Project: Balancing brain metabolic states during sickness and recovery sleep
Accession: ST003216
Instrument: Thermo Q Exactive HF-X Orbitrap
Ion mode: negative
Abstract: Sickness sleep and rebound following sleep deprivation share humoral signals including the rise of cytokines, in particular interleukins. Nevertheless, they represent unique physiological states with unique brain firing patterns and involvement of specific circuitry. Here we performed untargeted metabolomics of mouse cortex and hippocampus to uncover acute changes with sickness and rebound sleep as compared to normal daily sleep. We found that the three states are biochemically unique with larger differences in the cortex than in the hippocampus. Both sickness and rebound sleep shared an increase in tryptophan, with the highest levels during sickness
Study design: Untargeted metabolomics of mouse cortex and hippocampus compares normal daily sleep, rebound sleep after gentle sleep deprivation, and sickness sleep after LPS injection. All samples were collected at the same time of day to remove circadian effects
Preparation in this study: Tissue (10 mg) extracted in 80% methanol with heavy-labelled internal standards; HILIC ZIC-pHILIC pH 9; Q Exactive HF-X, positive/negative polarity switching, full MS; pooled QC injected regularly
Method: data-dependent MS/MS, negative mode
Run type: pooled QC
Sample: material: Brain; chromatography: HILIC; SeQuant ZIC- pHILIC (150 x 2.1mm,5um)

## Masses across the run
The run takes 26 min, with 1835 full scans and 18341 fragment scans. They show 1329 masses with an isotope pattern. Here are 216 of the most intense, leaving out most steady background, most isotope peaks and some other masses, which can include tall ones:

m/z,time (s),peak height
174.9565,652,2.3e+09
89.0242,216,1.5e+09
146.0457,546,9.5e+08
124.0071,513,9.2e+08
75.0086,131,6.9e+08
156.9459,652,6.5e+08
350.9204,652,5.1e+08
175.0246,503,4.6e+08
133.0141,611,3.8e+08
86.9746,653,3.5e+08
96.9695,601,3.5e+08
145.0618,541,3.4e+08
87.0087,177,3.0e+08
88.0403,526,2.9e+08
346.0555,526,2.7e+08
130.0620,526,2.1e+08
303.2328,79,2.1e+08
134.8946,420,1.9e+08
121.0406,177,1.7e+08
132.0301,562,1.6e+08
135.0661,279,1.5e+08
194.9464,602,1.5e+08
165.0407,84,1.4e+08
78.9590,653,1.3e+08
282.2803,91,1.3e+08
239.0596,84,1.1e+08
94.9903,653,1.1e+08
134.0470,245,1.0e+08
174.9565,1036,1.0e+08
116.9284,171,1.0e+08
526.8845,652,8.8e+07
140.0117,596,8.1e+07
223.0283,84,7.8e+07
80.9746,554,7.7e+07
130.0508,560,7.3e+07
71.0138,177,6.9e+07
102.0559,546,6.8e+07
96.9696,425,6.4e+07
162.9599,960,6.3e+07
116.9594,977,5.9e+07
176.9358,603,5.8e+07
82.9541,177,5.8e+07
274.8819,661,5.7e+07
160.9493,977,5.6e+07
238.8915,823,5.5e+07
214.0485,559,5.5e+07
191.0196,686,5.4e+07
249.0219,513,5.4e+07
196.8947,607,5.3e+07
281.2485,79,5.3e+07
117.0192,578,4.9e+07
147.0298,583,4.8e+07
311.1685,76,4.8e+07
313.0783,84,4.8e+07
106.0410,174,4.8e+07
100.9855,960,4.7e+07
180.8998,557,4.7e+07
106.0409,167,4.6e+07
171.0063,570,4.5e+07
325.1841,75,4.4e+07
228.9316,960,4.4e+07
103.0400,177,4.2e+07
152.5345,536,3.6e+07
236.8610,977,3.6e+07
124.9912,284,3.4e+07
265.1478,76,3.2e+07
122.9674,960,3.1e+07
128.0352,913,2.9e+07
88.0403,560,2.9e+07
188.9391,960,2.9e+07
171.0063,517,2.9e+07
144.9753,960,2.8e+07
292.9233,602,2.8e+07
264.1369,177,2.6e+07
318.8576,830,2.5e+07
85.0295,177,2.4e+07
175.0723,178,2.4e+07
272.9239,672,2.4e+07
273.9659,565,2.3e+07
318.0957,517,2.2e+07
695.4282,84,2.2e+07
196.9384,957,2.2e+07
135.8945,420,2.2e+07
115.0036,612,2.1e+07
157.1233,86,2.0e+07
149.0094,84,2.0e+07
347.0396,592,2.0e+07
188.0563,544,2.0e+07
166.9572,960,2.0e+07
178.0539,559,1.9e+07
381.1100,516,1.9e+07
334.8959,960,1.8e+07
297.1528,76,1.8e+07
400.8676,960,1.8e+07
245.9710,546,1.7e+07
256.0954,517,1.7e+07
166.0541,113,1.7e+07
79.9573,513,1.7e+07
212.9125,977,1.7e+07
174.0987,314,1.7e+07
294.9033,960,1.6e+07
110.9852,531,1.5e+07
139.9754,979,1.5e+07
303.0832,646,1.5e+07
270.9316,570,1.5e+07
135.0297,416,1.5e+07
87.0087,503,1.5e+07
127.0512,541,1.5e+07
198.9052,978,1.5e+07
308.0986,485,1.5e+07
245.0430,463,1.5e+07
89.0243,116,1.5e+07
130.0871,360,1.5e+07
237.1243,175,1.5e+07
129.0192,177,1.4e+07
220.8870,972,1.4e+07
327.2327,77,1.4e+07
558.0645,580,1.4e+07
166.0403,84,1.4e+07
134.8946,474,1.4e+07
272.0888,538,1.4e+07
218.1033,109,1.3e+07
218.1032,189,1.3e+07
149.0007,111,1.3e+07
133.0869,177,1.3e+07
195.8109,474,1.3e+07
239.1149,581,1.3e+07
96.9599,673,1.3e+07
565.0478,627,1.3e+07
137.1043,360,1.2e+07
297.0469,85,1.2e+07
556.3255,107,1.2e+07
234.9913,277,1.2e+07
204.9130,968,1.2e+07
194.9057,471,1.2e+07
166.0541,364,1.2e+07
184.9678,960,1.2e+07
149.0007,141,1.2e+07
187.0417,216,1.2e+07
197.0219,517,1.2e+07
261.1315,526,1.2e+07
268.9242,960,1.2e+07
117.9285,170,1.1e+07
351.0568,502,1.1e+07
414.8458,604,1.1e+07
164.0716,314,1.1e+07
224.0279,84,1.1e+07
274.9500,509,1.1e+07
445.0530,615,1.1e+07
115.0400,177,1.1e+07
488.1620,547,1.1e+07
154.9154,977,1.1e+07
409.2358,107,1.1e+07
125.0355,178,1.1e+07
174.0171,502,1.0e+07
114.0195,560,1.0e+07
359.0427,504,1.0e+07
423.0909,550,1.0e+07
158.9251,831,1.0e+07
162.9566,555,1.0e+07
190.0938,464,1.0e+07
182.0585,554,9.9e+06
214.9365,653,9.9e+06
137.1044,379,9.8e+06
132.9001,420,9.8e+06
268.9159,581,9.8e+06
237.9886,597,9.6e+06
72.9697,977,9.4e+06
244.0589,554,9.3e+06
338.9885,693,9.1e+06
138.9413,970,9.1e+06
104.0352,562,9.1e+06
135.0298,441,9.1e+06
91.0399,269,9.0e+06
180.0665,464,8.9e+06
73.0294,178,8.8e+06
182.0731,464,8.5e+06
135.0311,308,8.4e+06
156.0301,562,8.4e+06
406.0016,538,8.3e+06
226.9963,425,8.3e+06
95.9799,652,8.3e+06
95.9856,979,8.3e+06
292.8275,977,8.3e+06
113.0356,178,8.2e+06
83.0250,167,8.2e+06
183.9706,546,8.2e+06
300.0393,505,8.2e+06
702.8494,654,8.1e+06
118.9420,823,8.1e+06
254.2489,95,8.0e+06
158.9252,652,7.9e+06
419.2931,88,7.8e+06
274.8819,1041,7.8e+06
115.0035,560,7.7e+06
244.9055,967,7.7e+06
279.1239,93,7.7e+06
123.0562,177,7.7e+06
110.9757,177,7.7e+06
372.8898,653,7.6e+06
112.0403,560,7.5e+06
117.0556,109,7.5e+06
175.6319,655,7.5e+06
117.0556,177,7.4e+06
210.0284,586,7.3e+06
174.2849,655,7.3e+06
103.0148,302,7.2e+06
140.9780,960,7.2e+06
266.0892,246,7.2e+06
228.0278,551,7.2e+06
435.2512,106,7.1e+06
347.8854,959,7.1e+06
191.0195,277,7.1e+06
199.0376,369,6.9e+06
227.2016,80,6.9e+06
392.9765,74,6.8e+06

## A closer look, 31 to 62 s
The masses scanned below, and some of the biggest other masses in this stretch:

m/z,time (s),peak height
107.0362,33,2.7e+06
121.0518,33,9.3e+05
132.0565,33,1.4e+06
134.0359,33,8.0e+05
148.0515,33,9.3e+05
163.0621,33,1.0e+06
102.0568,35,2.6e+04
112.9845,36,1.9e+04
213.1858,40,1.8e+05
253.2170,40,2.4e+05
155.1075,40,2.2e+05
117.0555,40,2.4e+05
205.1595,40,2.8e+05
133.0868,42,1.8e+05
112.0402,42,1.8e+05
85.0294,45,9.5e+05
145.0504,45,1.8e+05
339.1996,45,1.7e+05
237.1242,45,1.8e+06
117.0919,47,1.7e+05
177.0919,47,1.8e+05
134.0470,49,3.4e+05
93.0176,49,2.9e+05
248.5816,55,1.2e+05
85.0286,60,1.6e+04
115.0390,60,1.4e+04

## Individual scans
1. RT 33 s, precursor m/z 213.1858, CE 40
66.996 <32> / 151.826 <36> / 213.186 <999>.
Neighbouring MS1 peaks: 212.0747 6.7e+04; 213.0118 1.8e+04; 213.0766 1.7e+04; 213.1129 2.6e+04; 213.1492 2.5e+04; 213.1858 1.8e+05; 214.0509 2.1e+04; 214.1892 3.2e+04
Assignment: Best ion formula, uncertain: C13H25O2-. This scan alone may not settle the call.

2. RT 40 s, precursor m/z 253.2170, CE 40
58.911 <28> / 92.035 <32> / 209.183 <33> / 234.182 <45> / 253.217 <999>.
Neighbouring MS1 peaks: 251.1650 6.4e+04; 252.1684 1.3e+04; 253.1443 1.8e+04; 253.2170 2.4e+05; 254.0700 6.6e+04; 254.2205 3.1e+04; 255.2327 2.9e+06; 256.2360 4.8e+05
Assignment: Ion formula C16H29O2-; adduct and structure open.

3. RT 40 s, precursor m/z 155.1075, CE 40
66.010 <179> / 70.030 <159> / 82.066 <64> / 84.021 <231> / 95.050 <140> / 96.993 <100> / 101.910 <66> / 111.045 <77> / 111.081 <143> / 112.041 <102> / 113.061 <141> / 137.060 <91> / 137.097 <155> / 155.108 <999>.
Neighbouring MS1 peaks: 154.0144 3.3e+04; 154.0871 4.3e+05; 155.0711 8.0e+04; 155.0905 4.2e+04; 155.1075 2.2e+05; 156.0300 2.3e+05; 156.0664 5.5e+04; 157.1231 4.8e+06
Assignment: Likely formula C9H16O2 ([M-H]-, ion C9H15O2-). Confidence 0.93.
Annotated peaks:
- 95.050 C6H7O-
- 111.045 C6H7O2-
- 111.081 C7H11O-
- 113.061 C6H9O2-
- 137.097 C9H13O-
- 155.108 C9H15O2- (precursor)

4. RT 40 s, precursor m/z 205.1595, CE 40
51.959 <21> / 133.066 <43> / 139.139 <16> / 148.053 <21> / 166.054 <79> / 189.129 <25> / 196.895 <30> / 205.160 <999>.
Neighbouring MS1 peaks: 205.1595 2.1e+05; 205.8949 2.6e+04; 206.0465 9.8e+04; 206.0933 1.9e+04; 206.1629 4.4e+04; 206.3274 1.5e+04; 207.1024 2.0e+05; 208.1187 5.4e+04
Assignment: Likely formula C14H22O ([M-H]-, ion C14H21O-).

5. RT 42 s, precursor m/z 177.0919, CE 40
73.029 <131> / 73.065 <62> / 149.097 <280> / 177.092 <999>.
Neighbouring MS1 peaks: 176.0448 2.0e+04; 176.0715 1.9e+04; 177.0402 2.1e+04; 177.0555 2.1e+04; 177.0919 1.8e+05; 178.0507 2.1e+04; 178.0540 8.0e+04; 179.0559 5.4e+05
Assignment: Likely formula C11H14O2 ([M-H]-, ion C11H13O2-). Confidence 0.96.
Annotated peaks:
- 73.029 C3H5O2-
- 149.097 C10H13O-
- 177.092 C11H13O2- (precursor)
Candidates for C11H14O2 [M-H]-, with the chance of each:
- 4-tert-Butylbenzoic acid, CC(C)(C)c1ccc(C(=O)O)cc1 0.12
- 3-tert-Butyl-2-hydroxybenzaldehyde, CC(C)(C)c1cccc(C=O)c1O 0.03
- none of these 0.85

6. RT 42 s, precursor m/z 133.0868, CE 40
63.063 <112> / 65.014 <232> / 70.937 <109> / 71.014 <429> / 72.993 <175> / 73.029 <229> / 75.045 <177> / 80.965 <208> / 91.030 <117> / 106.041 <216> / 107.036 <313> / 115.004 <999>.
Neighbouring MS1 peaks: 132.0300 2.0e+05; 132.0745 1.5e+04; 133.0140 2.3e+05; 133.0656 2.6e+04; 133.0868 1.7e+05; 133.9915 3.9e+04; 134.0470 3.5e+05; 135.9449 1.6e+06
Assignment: Best ion formula, uncertain: C6H13O3-. The spectrum may be mixed.

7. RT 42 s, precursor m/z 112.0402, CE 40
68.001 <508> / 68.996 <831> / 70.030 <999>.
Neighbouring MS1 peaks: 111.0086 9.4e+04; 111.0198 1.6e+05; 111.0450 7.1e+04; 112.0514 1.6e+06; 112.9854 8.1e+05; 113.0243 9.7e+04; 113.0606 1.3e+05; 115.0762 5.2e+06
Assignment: Likely formula C5H7NO2 ([M-H]-, ion C5H6NO2-). The spectrum may be mixed.

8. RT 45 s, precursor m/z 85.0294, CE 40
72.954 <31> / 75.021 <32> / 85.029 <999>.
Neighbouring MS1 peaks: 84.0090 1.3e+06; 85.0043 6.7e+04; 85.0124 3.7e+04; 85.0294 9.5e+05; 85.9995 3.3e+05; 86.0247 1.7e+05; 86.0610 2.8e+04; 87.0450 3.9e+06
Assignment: Ion formula C4H5O2-; adduct and structure open. This scan alone may not settle the call.

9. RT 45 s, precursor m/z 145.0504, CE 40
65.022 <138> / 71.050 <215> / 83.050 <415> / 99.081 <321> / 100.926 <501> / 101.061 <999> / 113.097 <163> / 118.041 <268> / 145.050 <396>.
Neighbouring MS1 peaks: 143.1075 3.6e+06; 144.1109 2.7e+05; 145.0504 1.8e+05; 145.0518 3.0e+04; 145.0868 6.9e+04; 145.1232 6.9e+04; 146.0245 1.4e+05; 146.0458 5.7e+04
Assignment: Ion formula C6H9O4-; adduct and structure open. Confidence 1.00. Class: Fatty Acyls.
Annotated peaks:
- 71.050 C4H7O-
- 83.050 C5H7O-
- 101.061 C5H9O2-
- 145.050 C6H9O4- (precursor)

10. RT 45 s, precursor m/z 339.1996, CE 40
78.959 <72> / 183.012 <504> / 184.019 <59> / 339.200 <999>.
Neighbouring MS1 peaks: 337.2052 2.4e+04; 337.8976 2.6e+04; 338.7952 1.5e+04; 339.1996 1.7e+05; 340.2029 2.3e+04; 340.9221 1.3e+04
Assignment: Best ion formula, uncertain: C19H31O3S-. Confidence 0.56.
Annotated peaks:
- 183.012 C8H7O3S-
- 184.019 C8H8O3S-•
- 339.200 C19H31O3S- (precursor)
Candidates for C19H32O3S [M-H]-, with the chance of each:
- 4-tridecan-3-ylbenzenesulfonic acid, CCCCCCCCCCC(CC)c1ccc(S(=O)(=O)O)cc1 0.16
- 4-(5-methyldodecan-3-yl)benzenesulfonic acid, CCCCCCCC(C)CC(CC)c1ccc(S(=O)(=O)O)cc1 0.03
- none of these 0.81

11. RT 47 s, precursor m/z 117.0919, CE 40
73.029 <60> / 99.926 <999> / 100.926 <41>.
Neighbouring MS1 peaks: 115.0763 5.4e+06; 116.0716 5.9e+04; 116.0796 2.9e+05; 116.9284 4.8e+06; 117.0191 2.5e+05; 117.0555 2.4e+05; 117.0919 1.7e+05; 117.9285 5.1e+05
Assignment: Best ion formula, uncertain: C6H13O2-. The spectrum may be mixed.

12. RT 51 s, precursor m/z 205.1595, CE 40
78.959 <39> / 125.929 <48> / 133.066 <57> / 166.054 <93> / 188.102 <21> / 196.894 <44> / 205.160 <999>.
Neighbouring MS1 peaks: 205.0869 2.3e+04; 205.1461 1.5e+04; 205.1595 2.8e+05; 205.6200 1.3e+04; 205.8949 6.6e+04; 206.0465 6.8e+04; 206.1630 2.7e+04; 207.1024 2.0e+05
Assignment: Best ion formula, uncertain: C14H21O-. This scan alone may not settle the call.

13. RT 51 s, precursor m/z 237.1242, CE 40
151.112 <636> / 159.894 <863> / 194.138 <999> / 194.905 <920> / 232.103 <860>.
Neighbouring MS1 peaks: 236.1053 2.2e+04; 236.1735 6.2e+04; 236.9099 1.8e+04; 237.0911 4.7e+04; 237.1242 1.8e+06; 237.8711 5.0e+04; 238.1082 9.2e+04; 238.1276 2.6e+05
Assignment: Best ion formula, uncertain: C12H17N2O3-. Some main peaks are unassigned, so the spectrum may be mixed.

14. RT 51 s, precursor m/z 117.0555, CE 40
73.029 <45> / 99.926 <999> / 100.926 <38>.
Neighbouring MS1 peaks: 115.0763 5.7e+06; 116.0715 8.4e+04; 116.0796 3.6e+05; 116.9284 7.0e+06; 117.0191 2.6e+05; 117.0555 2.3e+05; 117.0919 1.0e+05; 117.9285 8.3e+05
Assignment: Best ion formula, uncertain: C5H9O3-. This ion alone may not settle the call. The spectrum may be mixed.

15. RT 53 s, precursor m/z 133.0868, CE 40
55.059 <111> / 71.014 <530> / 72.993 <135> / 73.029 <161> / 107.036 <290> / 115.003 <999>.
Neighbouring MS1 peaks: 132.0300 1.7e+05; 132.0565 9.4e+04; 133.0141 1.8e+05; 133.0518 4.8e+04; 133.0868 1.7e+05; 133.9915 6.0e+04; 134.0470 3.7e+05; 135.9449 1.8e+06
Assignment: Best ion formula, uncertain: C6H13O3-. The spectrum may be mixed.

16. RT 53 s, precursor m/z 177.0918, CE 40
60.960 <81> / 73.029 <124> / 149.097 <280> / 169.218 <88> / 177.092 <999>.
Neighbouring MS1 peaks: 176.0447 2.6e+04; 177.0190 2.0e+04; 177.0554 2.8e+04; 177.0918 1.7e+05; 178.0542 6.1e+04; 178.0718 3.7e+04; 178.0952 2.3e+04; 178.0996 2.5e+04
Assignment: Likely formula C11H14O2 ([M-H]-, ion C11H13O2-). Confidence 0.88.
Annotated peaks:
- 73.029 C3H5O2-
- 149.097 C10H13O-
- 177.092 C11H13O2- (precursor)

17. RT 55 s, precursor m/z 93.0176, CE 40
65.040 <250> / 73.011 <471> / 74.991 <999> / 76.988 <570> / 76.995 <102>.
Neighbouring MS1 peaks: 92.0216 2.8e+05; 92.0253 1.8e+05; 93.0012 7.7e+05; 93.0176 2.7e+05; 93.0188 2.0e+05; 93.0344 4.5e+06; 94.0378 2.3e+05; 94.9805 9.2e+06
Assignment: Losses from the precursor: HF to 73.011. The spectrum may be mixed.

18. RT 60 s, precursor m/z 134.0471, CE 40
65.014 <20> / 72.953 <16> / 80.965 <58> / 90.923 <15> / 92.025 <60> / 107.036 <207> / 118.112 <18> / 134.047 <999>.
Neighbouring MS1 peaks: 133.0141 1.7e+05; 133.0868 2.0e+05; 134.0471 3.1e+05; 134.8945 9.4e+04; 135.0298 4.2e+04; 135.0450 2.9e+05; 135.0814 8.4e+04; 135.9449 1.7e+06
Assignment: Ion formula C5H4N5-; adduct and structure open. Confidence 1.00.
Annotated peaks:
- 65.014 C3HN2-
- 92.025 C4H2N3-
- 107.036 C4H3N4-
- 134.047 C5H4N5- (precursor)

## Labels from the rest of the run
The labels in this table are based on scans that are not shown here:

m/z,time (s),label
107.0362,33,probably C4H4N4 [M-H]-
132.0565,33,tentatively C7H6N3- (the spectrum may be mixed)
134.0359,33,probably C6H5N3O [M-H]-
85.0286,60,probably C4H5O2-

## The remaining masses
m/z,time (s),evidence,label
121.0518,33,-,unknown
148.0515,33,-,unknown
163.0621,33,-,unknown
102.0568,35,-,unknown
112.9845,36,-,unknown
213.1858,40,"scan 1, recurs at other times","tentatively C13H25O2- (perhaps background, or a peak's tail)"
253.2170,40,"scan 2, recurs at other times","probably C16H29O2- (perhaps background, or a peak's tail)"
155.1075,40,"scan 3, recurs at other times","probably C9H16O2 [M-H]- (perhaps background, or a peak's tail)"
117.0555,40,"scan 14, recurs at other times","tentatively C5H9O3- (the spectrum may be mixed) (perhaps background, or a peak's tail)"
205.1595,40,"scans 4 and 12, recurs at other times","probably C14H22O [M-H]- (perhaps background, or a peak's tail)"
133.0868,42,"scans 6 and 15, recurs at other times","tentatively C6H13O3- (the spectrum may be mixed) (perhaps background, or a peak's tail)"
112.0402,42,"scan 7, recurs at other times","probably C5H7NO2 [M-H]- (the spectrum may be mixed) (perhaps background, or a peak's tail)"
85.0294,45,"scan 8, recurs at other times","probably C4H5O2- (perhaps background, or a peak's tail)"
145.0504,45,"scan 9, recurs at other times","C6H9O4- (perhaps background, or a peak's tail)"
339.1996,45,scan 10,tentatively C19H31O3S-
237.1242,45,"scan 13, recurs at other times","tentatively C12H17N2O3- (the spectrum may be mixed) (perhaps background, or a peak's tail)"
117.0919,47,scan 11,tentatively C6H13O2- (the spectrum may be mixed)
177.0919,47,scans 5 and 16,probably C11H14O2 [M-H]-
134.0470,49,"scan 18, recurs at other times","C5H4N5- (perhaps background, or a peak's tail)"
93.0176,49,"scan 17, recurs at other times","unknown (perhaps background, or a peak's tail)"
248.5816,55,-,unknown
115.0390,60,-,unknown